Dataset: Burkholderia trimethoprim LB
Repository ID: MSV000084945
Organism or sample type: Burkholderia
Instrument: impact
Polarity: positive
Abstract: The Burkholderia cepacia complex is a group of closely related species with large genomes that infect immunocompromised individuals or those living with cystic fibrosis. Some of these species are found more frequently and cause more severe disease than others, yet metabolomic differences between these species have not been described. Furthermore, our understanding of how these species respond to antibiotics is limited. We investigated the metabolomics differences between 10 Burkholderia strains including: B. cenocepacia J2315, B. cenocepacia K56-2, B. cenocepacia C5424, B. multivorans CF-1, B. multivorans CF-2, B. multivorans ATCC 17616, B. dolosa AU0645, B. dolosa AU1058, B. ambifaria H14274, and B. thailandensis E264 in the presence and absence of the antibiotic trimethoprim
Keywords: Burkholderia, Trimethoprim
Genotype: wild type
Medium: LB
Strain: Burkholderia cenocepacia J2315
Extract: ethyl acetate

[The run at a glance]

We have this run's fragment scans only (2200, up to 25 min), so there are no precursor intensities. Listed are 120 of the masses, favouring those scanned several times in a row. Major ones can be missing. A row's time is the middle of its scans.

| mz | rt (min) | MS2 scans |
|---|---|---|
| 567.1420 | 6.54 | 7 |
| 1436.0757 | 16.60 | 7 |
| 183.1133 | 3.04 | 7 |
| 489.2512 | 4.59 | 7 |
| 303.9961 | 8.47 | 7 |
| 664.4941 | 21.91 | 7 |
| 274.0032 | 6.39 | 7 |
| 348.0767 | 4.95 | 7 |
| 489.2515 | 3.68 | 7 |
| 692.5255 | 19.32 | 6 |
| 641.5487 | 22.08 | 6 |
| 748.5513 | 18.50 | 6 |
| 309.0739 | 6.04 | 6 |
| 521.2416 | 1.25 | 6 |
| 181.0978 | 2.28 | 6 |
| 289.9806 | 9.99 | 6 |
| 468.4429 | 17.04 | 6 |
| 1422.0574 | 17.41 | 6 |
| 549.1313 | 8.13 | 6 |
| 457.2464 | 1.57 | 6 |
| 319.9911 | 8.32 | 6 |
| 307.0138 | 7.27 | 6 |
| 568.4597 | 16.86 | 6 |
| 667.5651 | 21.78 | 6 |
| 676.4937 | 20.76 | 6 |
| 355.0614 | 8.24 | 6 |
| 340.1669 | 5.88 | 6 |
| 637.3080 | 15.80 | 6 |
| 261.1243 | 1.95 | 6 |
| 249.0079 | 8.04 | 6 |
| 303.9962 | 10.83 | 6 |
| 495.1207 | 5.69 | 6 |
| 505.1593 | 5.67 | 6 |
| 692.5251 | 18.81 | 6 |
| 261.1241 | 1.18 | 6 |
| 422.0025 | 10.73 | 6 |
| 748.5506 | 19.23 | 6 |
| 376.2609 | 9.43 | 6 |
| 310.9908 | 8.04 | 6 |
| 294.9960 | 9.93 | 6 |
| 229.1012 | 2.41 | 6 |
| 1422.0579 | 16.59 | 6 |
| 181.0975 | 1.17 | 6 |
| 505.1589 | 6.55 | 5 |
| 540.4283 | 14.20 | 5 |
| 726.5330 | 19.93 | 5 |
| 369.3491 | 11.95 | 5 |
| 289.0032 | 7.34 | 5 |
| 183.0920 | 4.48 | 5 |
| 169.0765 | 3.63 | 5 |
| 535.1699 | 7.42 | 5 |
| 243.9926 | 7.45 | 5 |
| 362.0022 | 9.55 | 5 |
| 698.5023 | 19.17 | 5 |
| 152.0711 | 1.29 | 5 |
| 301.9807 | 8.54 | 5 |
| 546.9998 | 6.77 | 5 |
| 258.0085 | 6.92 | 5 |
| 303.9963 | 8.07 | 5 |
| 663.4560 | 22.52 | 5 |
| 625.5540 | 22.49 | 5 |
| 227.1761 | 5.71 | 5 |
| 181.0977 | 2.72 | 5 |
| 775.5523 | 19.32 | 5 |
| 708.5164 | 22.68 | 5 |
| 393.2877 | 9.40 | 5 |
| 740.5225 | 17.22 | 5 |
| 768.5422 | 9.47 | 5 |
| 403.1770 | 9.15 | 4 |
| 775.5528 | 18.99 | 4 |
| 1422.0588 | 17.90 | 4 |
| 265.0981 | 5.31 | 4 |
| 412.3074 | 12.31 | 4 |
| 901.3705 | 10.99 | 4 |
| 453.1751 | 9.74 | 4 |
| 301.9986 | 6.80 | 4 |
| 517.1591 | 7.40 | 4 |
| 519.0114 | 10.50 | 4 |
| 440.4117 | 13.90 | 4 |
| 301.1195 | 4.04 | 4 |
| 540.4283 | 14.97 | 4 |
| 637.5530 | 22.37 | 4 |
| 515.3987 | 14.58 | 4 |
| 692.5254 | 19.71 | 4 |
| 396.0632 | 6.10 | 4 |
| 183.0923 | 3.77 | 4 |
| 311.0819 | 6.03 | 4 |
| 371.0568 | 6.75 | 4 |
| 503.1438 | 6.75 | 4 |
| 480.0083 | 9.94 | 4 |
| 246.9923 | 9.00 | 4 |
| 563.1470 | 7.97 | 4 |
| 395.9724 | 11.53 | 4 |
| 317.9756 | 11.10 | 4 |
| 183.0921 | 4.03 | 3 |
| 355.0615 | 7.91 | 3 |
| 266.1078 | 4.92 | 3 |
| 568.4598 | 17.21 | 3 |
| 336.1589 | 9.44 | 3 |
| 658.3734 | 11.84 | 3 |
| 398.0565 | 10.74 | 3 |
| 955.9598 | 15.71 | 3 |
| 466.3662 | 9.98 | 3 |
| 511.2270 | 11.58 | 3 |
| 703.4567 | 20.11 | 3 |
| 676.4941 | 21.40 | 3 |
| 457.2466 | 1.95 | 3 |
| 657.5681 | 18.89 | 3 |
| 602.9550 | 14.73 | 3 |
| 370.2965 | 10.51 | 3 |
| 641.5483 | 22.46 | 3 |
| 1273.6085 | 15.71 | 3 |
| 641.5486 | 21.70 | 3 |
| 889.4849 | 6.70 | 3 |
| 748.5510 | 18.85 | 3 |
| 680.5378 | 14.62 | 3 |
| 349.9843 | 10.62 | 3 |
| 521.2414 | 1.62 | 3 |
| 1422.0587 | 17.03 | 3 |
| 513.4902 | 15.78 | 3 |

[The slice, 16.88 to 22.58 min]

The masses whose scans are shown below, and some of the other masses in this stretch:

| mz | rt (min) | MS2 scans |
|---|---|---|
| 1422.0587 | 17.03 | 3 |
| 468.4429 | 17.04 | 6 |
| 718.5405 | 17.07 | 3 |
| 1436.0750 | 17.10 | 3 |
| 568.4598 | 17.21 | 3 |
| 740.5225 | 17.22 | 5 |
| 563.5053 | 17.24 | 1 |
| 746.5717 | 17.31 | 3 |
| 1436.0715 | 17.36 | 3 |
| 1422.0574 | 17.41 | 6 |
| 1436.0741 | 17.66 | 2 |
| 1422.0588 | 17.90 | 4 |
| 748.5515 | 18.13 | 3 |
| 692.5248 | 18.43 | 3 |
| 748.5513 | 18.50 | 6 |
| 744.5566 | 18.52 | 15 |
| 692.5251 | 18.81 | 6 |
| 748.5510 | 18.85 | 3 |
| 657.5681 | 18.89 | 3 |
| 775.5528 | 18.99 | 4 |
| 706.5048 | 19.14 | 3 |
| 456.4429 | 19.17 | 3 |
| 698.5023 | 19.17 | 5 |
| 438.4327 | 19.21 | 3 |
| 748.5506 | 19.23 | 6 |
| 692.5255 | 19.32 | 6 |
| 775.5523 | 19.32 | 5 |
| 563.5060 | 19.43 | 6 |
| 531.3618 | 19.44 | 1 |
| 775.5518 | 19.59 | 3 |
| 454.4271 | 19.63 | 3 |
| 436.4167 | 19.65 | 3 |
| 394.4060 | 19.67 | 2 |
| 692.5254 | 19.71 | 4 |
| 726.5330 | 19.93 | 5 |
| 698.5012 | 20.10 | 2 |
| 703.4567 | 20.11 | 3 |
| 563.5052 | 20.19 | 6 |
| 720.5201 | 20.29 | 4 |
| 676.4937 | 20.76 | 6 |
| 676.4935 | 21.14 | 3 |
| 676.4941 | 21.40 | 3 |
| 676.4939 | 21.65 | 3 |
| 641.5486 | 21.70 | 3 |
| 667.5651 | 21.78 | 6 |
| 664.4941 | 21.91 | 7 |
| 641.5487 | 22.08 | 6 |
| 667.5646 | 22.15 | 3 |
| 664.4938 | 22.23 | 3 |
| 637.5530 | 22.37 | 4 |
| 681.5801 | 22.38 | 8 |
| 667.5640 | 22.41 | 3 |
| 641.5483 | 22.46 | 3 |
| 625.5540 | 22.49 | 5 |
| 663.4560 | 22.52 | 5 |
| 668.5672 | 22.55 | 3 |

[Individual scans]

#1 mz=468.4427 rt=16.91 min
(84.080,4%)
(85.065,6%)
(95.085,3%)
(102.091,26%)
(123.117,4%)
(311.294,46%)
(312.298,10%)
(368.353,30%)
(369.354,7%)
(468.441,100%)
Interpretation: [M+H]+ of C29H57NO3; a weak lead is CCCCCCCCCCCCCCCCCC(=O)OCCN1C(C)(C)CC(O)CC1(C)C or something close to it.
Assigned peaks:
- 84.080: C5H10N+
- 85.065: C5H9O+
- 95.085: C7H11+
- 102.091: C5H12NO+
- 123.117: C9H15+
- 311.294: C20H39O2+
- 368.353: C23H46NO2+
- 468.441: precursor

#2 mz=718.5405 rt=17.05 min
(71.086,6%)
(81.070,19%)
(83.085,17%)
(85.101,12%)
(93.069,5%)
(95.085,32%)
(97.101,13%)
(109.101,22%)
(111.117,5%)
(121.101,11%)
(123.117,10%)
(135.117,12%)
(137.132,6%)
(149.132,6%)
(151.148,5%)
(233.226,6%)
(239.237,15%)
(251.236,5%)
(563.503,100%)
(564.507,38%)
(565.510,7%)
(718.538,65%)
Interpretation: The ion is C39H77NO8P+. Class: Glycerophospholipids.
Assigned peaks:
- 71.086: C5H11+
- 81.070: C6H9+
- 83.085: C6H11+
- 85.101: C6H13+
- 93.069: C7H9+
- 95.085: C7H11+
- 97.101: C7H13+
- 109.101: C8H13+
- 111.117: C8H15+
- 121.101: C9H13+
- 123.117: C9H15+
- 135.117: C10H15+
- 137.132: C10H17+
- 149.132: C11H17+
- 151.148: C11H19+
- 233.226: C17H29+
- 239.237: C16H31O+
- 251.236: C17H31O+
- 563.503: C36H67O4+
- 718.538: precursor

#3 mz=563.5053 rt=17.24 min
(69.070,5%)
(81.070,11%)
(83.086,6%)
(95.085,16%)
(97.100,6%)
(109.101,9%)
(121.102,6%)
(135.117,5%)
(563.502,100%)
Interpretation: Ion formula probably C36H67O4+.
Assigned peaks:
- 69.070: C5H9+
- 81.070: C6H9+
- 83.086: C6H11+
- 95.085: C7H11+
- 97.100: C7H13+
- 109.101: C8H13+
- 121.102: C9H13+
- 135.117: C10H15+
- 563.502: precursor

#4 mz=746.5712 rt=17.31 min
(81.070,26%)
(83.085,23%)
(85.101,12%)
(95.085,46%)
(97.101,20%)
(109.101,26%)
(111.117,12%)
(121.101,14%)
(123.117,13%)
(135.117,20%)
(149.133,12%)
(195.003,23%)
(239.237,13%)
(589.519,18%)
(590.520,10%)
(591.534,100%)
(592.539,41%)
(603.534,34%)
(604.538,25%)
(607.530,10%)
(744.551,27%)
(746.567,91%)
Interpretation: The ion is C41H81NO8P+.
Assigned peaks:
- 81.070: C6H9+
- 83.085: C6H11+
- 85.101: C6H13+
- 95.085: C7H11+
- 97.101: C7H13+
- 109.101: C8H13+
- 111.117: C8H15+
- 121.101: C9H13+
- 123.117: C9H15+
- 135.117: C10H15+
- 149.133: C11H17+
- 239.237: C16H31O+
- 589.519: C38H69O4+
- 591.534: C38H71O4+
- 603.534: C39H71O4+
- 607.530: C38H71O5+
- 746.567: precursor

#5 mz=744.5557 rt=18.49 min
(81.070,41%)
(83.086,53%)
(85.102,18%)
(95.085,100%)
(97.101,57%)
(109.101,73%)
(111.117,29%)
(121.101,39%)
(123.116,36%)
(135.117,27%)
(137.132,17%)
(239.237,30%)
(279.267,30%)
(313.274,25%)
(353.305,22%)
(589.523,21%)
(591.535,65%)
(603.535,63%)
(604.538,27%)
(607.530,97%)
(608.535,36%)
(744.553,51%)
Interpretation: Lipid: PE 36:2 (C41H78NO8P, [M+H]+).
Assigned peaks:
- 81.070: C6H9+
- 83.086: C6H11+
- 85.102: C6H13+
- 95.085: C7H11+
- 97.101: C7H13+
- 109.101: C8H13+
- 111.117: C8H15+
- 121.101: C9H13+
- 123.116: C9H15+
- 135.117: C10H15+
- 137.132: C10H17+
- 239.237: C16H31O+
- 279.267: C19H35O+
- 313.274: C19H37O3+
- 353.305: C22H41O3+
- 591.535: C38H71O4+
- 603.535: C39H71O4+
- 607.530: C38H71O5+
- 744.553: precursor

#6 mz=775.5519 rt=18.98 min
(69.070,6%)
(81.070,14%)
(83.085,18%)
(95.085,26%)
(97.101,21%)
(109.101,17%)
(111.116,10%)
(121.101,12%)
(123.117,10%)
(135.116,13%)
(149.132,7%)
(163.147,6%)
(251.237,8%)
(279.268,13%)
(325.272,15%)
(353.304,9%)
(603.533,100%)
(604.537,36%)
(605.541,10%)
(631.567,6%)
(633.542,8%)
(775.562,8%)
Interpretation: Ion C42H80O10P+, likely [M+H]+ of C42H79O10P; structure open.
Assigned peaks:
- 69.070: C5H9+
- 81.070: C6H9+
- 83.085: C6H11+
- 95.085: C7H11+
- 97.101: C7H13+
- 109.101: C8H13+
- 111.116: C8H15+
- 121.101: C9H13+
- 123.117: C9H15+
- 135.116: C10H15+
- 149.132: C11H17+
- 163.147: C12H19+
- 251.237: C17H31O+
- 279.268: C19H35O+
- 325.272: C20H37O3+
- 353.304: C22H41O3+
- 603.533: C39H71O4+
- 631.567: C41H75O4+
- 633.542: C40H73O5+

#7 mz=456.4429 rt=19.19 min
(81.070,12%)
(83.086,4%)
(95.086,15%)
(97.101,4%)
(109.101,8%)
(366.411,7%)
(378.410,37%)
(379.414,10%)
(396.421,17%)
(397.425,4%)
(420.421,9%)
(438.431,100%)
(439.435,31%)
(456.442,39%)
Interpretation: Likely the lipid Cer 28:0;O2 (C28H57NO3, [M+H]+).
Assigned peaks:
- 81.070: C6H9+
- 83.086: C6H11+
- 95.086: C7H11+
- 97.101: C7H13+
- 109.101: C8H13+
- 378.410: C26H52N+
- 438.431: C28H56NO2+
- 456.442: precursor

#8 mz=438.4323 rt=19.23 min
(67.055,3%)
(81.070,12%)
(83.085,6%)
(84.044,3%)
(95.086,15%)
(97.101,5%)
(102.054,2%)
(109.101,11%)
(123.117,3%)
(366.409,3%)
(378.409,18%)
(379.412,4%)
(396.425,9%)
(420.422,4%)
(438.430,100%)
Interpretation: Comes out with scan 7, and together they fit one molecule, C28H57NO3, as [M+H]+ there and [M+H-H2O]+ here. The ion is then C28H56NO2+.
Assigned peaks:
- 67.055: C5H7+
- 81.070: C6H9+
- 83.085: C6H11+
- 84.044: C4H6NO+
- 95.086: C7H11+
- 97.101: C7H13+
- 102.054: C4H8NO2+
- 109.101: C8H13+
- 123.117: C9H15+
- 366.409: C25H52N+
- 378.409: C26H52N+
- 438.430: precursor

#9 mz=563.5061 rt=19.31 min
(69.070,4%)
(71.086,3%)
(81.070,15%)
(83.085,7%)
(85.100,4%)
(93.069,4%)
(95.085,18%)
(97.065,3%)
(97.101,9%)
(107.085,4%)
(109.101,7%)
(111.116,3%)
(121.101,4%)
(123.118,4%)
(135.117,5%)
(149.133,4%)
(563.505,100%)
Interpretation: Ion C36H67O4+, likely [M+H-H2O]+ of C36H68O5; structure open. Class: Glycerolipids.
Assigned peaks:
- 69.070: C5H9+
- 71.086: C5H11+
- 81.070: C6H9+
- 83.085: C6H11+
- 85.100: C6H13+
- 93.069: C7H9+
- 95.085: C7H11+
- 97.065: C6H9O+
- 97.101: C7H13+
- 107.085: C8H11+
- 109.101: C8H13+
- 111.116: C8H15+
- 121.101: C9H13+
- 135.117: C10H15+
- 149.133: C11H17+
- 563.505: precursor

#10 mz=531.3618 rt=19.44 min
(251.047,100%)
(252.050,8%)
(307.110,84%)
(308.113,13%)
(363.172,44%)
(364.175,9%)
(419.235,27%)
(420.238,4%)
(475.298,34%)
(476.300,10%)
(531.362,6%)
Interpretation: Ion C32H52O4P+, likely [M+H]+ of C32H51O4P; structure open.
Candidates for C32H51O4P [M+H]+, with the chance of each:
- CCCCOP(=O)(Oc1ccc(C(C)(C)C)cc1C(C)(C)C)Oc1ccc(C(C)(C)C)cc1C(C)(C)C (in silico), p=16%
- none of these, p=84%
Assigned peaks:
- 251.047: C12H12O4P+
- 307.110: C16H20O4P+
- 363.172: C20H28O4P+
- 419.235: C24H36O4P+
- 475.298: C28H44O4P+
- 531.362: precursor

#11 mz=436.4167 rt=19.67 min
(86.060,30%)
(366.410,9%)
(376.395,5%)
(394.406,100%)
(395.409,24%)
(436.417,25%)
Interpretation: Ion formula probably C28H54NO2+. This ion alone may not settle the call.

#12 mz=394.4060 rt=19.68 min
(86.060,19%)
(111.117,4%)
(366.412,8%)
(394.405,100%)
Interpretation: The ion is C26H52NO+.
Candidates for C26H51NO [M+H]+, with the chance of each:
- 1-docosylpyrrolidin-2-one, CCCCCCCCCCCCCCCCCCCCCCN1CCCC1=O, p=24%
- none of these, p=76%
Assigned peaks:
- 86.060: C4H8NO+
- 111.117: C8H15+
- 394.405: precursor

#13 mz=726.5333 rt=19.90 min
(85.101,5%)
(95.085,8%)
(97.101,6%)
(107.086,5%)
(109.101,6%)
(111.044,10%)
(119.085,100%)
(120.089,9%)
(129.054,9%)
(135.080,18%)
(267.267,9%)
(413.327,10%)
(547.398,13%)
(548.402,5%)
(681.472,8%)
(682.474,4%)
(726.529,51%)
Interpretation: Ranked ion formulas (unconfirmed): C44H72NO7+ 0.75. If right, neutral C44H71NO7, [M+H]+. Under C44H72NO7+: assigned ions: 681.472 C42H65O7+, 547.398 C33H55O6+, 267.267 C18H35O+, 135.080 C9H11O+, 129.054 C6H9O3+, 119.085 C9H11+, 111.044 C6H7O2+, 109.101 C8H13+, 107.086 C8H11+, 97.101 C7H13+, 95.085 C7H11+, 85.101 C6H13+. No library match.

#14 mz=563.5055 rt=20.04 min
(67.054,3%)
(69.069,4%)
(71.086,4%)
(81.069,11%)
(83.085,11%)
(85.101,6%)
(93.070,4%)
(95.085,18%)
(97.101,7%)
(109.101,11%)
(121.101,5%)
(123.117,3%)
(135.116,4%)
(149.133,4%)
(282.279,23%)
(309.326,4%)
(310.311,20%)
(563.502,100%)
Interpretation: Ion formula probably C36H67O4+. This spectrum alone may not be enough to confirm it.
Assigned peaks:
- 67.054: C5H7+
- 69.069: C5H9+
- 71.086: C5H11+
- 81.069: C6H9+
- 83.085: C6H11+
- 85.101: C6H13+
- 93.070: C7H9+
- 95.085: C7H11+
- 97.101: C7H13+
- 109.101: C8H13+
- 121.101: C9H13+
- 123.117: C9H15+
- 135.116: C10H15+
- 149.133: C11H17+
- 563.502: precursor

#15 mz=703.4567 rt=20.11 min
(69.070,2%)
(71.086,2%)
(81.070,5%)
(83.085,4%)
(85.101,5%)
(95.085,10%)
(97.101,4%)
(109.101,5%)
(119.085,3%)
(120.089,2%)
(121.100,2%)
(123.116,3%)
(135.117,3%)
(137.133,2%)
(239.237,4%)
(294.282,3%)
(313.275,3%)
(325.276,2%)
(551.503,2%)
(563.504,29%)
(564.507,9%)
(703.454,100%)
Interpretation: Ion formula probably C42H64NaO7+. A better scan would help confirm this.
Assigned peaks:
- 69.070: C5H9+
- 71.086: C5H11+
- 81.070: C6H9+
- 83.085: C6H11+
- 85.101: C6H13+
- 95.085: C7H11+
- 97.101: C7H13+
- 109.101: C8H13+
- 119.085: C9H11+
- 121.100: C9H13+
- 123.116: C9H15+
- 135.117: C10H15+
- 137.133: C10H17+
- 239.237: C16H31O+
- 313.275: C19H37O3+
- 703.454: precursor

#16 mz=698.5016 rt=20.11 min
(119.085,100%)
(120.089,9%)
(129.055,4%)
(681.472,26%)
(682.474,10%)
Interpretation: Ion C42H68NO7+, likely [M+NH4]+ of C42H64O7; structure open.
Candidates for C42H64O7 [M+NH4]+, with the chance of each:
- CCCCCCCCCCCCCCCCCC(=O)OCC(O)C1OC(c2ccc(C)c(C)c2)OC2COC(c3ccc(C)c(C)c3)OC21, p=33%
- none of these, p=67%
Assigned peaks:
- 119.085: C9H11+
- 129.055: C6H9O3+
- 681.472: C42H65O7+

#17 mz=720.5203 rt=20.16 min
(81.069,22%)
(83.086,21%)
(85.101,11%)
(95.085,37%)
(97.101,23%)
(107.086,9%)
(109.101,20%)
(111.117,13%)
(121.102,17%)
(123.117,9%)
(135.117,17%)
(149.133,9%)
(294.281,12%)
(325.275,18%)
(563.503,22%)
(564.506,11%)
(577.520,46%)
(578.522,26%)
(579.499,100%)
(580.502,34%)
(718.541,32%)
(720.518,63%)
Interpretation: Tentatively the lipid PE 33:1;O (C38H74NO9P, [M+H]+).
Assigned peaks:
- 81.069: C6H9+
- 83.086: C6H11+
- 85.101: C6H13+
- 95.085: C7H11+
- 97.101: C7H13+
- 107.086: C8H11+
- 109.101: C8H13+
- 111.117: C8H15+
- 121.102: C9H13+
- 123.117: C9H15+
- 135.117: C10H15+
- 149.133: C11H17+
- 325.275: C23H35N+•
- 563.503: C36H67O4+
- 577.520: C37H69O4+
- 579.499: C36H67O5+
- 720.518: precursor

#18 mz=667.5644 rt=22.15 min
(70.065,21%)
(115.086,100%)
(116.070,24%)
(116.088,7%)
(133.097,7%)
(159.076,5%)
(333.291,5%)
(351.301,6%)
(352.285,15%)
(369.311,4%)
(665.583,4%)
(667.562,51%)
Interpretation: Ion C39H75N2O6+, likely [M+H]+ of C39H74N2O6; structure open.
Candidates for C39H74N2O6 [M+H]+, with the chance of each:
- CCCCCCC=CCCCCCCCC(O)CC(=O)OC(CCCCCCCCCCCCC)CC(=O)NC(CCCN)C(=O)O (in silico), p=11%
- none of these, p=89%
Assigned peaks:
- 70.065: C4H8N+
- 115.086: C5H11N2O+
- 116.070: C5H10NO2+
- 133.097: C5H13N2O2+
- 159.076: C6H11N2O3+
- 351.301: C21H39N2O2+
- 352.285: C21H38NO3+
- 369.311: C21H41N2O3+
- 667.562: precursor

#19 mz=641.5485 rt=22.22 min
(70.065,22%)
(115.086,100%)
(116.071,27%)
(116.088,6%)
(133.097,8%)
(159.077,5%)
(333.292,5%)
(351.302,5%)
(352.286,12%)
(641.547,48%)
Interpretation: Ion C37H73N2O6+, likely [M+H]+ of C37H72N2O6; structure open.
Assigned peaks:
- 70.065: C4H8N+
- 115.086: C5H11N2O+
- 116.071: C5H10NO2+
- 133.097: C5H13N2O2+
- 351.302: C21H39N2O2+
- 352.286: C24H36N2+•
- 641.547: precursor

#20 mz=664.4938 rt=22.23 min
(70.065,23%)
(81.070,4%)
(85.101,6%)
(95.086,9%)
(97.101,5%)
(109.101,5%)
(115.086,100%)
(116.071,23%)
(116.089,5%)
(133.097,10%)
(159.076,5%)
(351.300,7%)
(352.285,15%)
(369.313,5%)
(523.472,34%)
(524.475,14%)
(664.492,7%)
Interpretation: Level 3: PE 30:0 | C35H70NO8P | [M+H]+.
Assigned peaks:
- 70.065: C4H8N+
- 81.070: C6H9+
- 85.101: C6H13+
- 95.086: C7H11+
- 97.101: C7H13+
- 109.101: C8H13+
- 116.071: C5H10NO2+
- 351.300: C19H44O3P+
- 352.285: C21H38NO3+
- 523.472: C33H63O4+
- 664.492: precursor

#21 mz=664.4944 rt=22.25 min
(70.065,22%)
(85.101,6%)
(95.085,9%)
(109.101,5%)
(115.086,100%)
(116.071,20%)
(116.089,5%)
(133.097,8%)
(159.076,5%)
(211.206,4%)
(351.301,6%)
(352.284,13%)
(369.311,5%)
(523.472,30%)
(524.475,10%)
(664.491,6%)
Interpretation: The ion is C35H71NO8P+. Some main peaks are unassigned, so the spectrum may be mixed.

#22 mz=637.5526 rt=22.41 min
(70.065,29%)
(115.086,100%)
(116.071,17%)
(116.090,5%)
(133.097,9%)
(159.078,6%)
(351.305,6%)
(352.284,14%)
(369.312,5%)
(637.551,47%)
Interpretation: Ion C38H73N2O5+, likely [M+H]+ of C38H72N2O5; structure open.
Candidates for C38H72N2O5 [M+H]+, with the chance of each:
- CCCCCCCCC=CCCCCCCCC(=O)OC(CCCCCCC)CCCCCCC(=O)NC(CCCN)C(=O)O, p=12%
- CCCCCCC=CCCCCCCCC(=O)OC(CCCCCCCC)CCCCCCCC(=O)NC(CCCN)C(=O)O, p=4%
- CCCCCCCCC=CCCCCCCCC(=O)OC(CCCCCCCCCCCC)CC(=O)NC(CCCN)C(=O)O (in silico), p=4%
- CCCCCCCCC=CCCCCCCCCCC(=O)OC(CCCCCC)CCCCCC(=O)NC(CCCN)C(=O)O, p=3%
- none of these, p=77%
Assigned peaks:
- 70.065: C4H8N+
- 115.086: C5H11N2O+
- 116.071: C5H10NO2+
- 133.097: C5H13N2O2+
- 352.284: C21H38NO3+
- 637.551: precursor

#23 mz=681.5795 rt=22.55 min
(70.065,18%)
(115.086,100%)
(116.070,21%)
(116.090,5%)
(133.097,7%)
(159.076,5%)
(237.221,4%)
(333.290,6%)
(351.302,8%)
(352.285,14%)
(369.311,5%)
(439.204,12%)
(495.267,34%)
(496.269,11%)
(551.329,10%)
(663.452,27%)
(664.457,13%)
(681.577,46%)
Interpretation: Ion C40H77N2O6+, likely [M+H]+ of C40H76N2O6; structure open.
Candidates for C40H76N2O6 [M+H]+, with the chance of each:
- CCCCCCCCCCCCCC(CC(=O)NC(CCCN)C(=O)O)OC(=O)CC(O)CCCCCCCC1CC1CCCCCC, p=44%
- CCCCCCCCCCCCCC(CC(=O)NC(CCCN)C(=O)O)OC(=O)C(O)CCCCCCCCC1CC1CCCCCC, p=25%
- none of these, p=31%
Assigned peaks:
- 70.065: C4H8N+
- 115.086: C5H11N2O+
- 116.070: C5H10NO2+
- 133.097: C5H13N2O2+
- 159.076: C6H11N2O3+
- 237.221: C16H29O+
- 333.290: C21H37N2O+
- 351.302: C21H39N2O2+
- 352.285: C21H38NO3+
- 369.311: C21H41N2O3+
- 681.577: precursor

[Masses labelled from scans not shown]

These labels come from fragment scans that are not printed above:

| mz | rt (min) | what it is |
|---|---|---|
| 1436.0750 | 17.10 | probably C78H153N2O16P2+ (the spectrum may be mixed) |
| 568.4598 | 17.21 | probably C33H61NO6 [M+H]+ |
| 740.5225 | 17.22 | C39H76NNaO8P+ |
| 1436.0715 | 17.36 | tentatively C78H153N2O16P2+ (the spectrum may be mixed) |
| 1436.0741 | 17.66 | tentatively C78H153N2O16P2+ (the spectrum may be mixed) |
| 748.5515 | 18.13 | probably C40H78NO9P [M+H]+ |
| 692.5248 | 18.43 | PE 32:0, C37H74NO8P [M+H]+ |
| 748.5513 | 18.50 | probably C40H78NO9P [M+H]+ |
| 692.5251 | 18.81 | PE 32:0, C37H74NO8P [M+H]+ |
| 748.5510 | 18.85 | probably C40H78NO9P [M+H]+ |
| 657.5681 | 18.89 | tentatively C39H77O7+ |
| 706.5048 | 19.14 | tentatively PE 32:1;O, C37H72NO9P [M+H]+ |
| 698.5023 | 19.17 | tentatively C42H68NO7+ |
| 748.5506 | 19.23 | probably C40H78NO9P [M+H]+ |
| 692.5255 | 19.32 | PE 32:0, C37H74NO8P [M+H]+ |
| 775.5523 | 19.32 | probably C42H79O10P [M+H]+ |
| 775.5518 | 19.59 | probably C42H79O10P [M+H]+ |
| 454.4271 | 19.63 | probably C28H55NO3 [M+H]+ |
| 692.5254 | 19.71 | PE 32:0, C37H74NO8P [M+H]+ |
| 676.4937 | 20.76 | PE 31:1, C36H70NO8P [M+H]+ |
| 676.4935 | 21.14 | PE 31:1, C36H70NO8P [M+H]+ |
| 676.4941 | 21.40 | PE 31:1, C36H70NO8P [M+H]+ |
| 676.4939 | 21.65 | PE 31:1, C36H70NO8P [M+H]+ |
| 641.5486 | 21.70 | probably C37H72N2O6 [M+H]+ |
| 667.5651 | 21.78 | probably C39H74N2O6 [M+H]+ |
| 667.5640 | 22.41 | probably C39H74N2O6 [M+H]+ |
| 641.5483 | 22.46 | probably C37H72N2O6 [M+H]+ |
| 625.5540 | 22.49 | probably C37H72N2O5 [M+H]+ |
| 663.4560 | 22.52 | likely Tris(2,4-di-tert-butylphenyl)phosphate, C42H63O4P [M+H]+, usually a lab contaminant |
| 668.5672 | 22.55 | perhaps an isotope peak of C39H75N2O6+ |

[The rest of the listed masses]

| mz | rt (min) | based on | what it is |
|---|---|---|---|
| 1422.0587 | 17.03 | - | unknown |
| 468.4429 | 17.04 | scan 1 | tentatively CCCCCCCCCCCCCCCCCC(=O)OCCN1C(C)(C)CC(O)CC1(C)C or an isomer, C29H57NO3 [M+H]+, usually a lab contaminant |
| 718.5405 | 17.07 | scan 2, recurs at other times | C39H77NO8P+ (perhaps background, or a peak's tail) |
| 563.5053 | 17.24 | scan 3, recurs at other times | tentatively C36H67O4+ (perhaps background, or a peak's tail) |
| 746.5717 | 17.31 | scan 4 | C41H81NO8P+ |
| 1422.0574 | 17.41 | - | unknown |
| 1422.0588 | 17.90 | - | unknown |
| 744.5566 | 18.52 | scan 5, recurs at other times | PE 36:2, C41H78NO8P [M+H]+ (perhaps background, or a peak's tail) |
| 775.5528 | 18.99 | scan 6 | probably C42H79O10P [M+H]+ |
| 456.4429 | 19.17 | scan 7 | likely Cer 28:0;O2, C28H57NO3 [M+H]+ |
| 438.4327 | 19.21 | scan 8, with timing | probably [M+H-H2O]+ of the molecule that gives 456.4429 (likely Cer 28:0;O2) |
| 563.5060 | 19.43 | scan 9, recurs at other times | probably C36H68O5 [M+H-H2O]+ (perhaps background, or a peak's tail) |
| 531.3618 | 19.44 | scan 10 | probably C32H51O4P [M+H]+ |
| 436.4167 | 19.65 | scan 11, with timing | probably [M+H-H2O]+ of the molecule that gives 454.4271 (C28H55NO3) |
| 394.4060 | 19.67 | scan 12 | C26H52NO+ |
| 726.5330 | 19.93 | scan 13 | unknown |
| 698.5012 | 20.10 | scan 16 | probably C42H64O7 [M+NH4]+ |
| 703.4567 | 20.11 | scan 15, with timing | probably [M+Na]+ of the molecule that gives 698.5012 (C42H64O7) |
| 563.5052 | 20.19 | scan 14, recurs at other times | tentatively C36H67O4+ (perhaps background, or a peak's tail) |
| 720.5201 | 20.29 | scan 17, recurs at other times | tentatively PE 33:1;O, C38H74NO9P [M+H]+ (perhaps background, or a peak's tail) |
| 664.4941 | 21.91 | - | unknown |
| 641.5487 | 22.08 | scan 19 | probably C37H72N2O6 [M+H]+ |
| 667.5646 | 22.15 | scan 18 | probably C39H74N2O6 [M+H]+ |
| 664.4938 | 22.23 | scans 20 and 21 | PE 30:0, C35H70NO8P [M+H]+ |
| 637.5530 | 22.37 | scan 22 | probably C38H72N2O5 [M+H]+ |
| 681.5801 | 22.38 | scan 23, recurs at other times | probably C40H76N2O6 [M+H]+ (perhaps background, or a peak's tail) |

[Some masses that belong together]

- At 19.17 min, 2 masses probably come from one molecule, likely Cer 28:0;O2 (C28H57NO3): 456.4429 [M+H]+ and 438.4327 [M+H-H2O]+.
- At 19.63 min, 2 masses probably come from one molecule, C28H55NO3: 454.4271 [M+H]+ and 436.4167 [M+H-H2O]+.
- At 20.10 min, 2 masses probably come from one molecule, C42H64O7: 698.5012 [M+NH4]+ and 703.4567 [M+Na]+.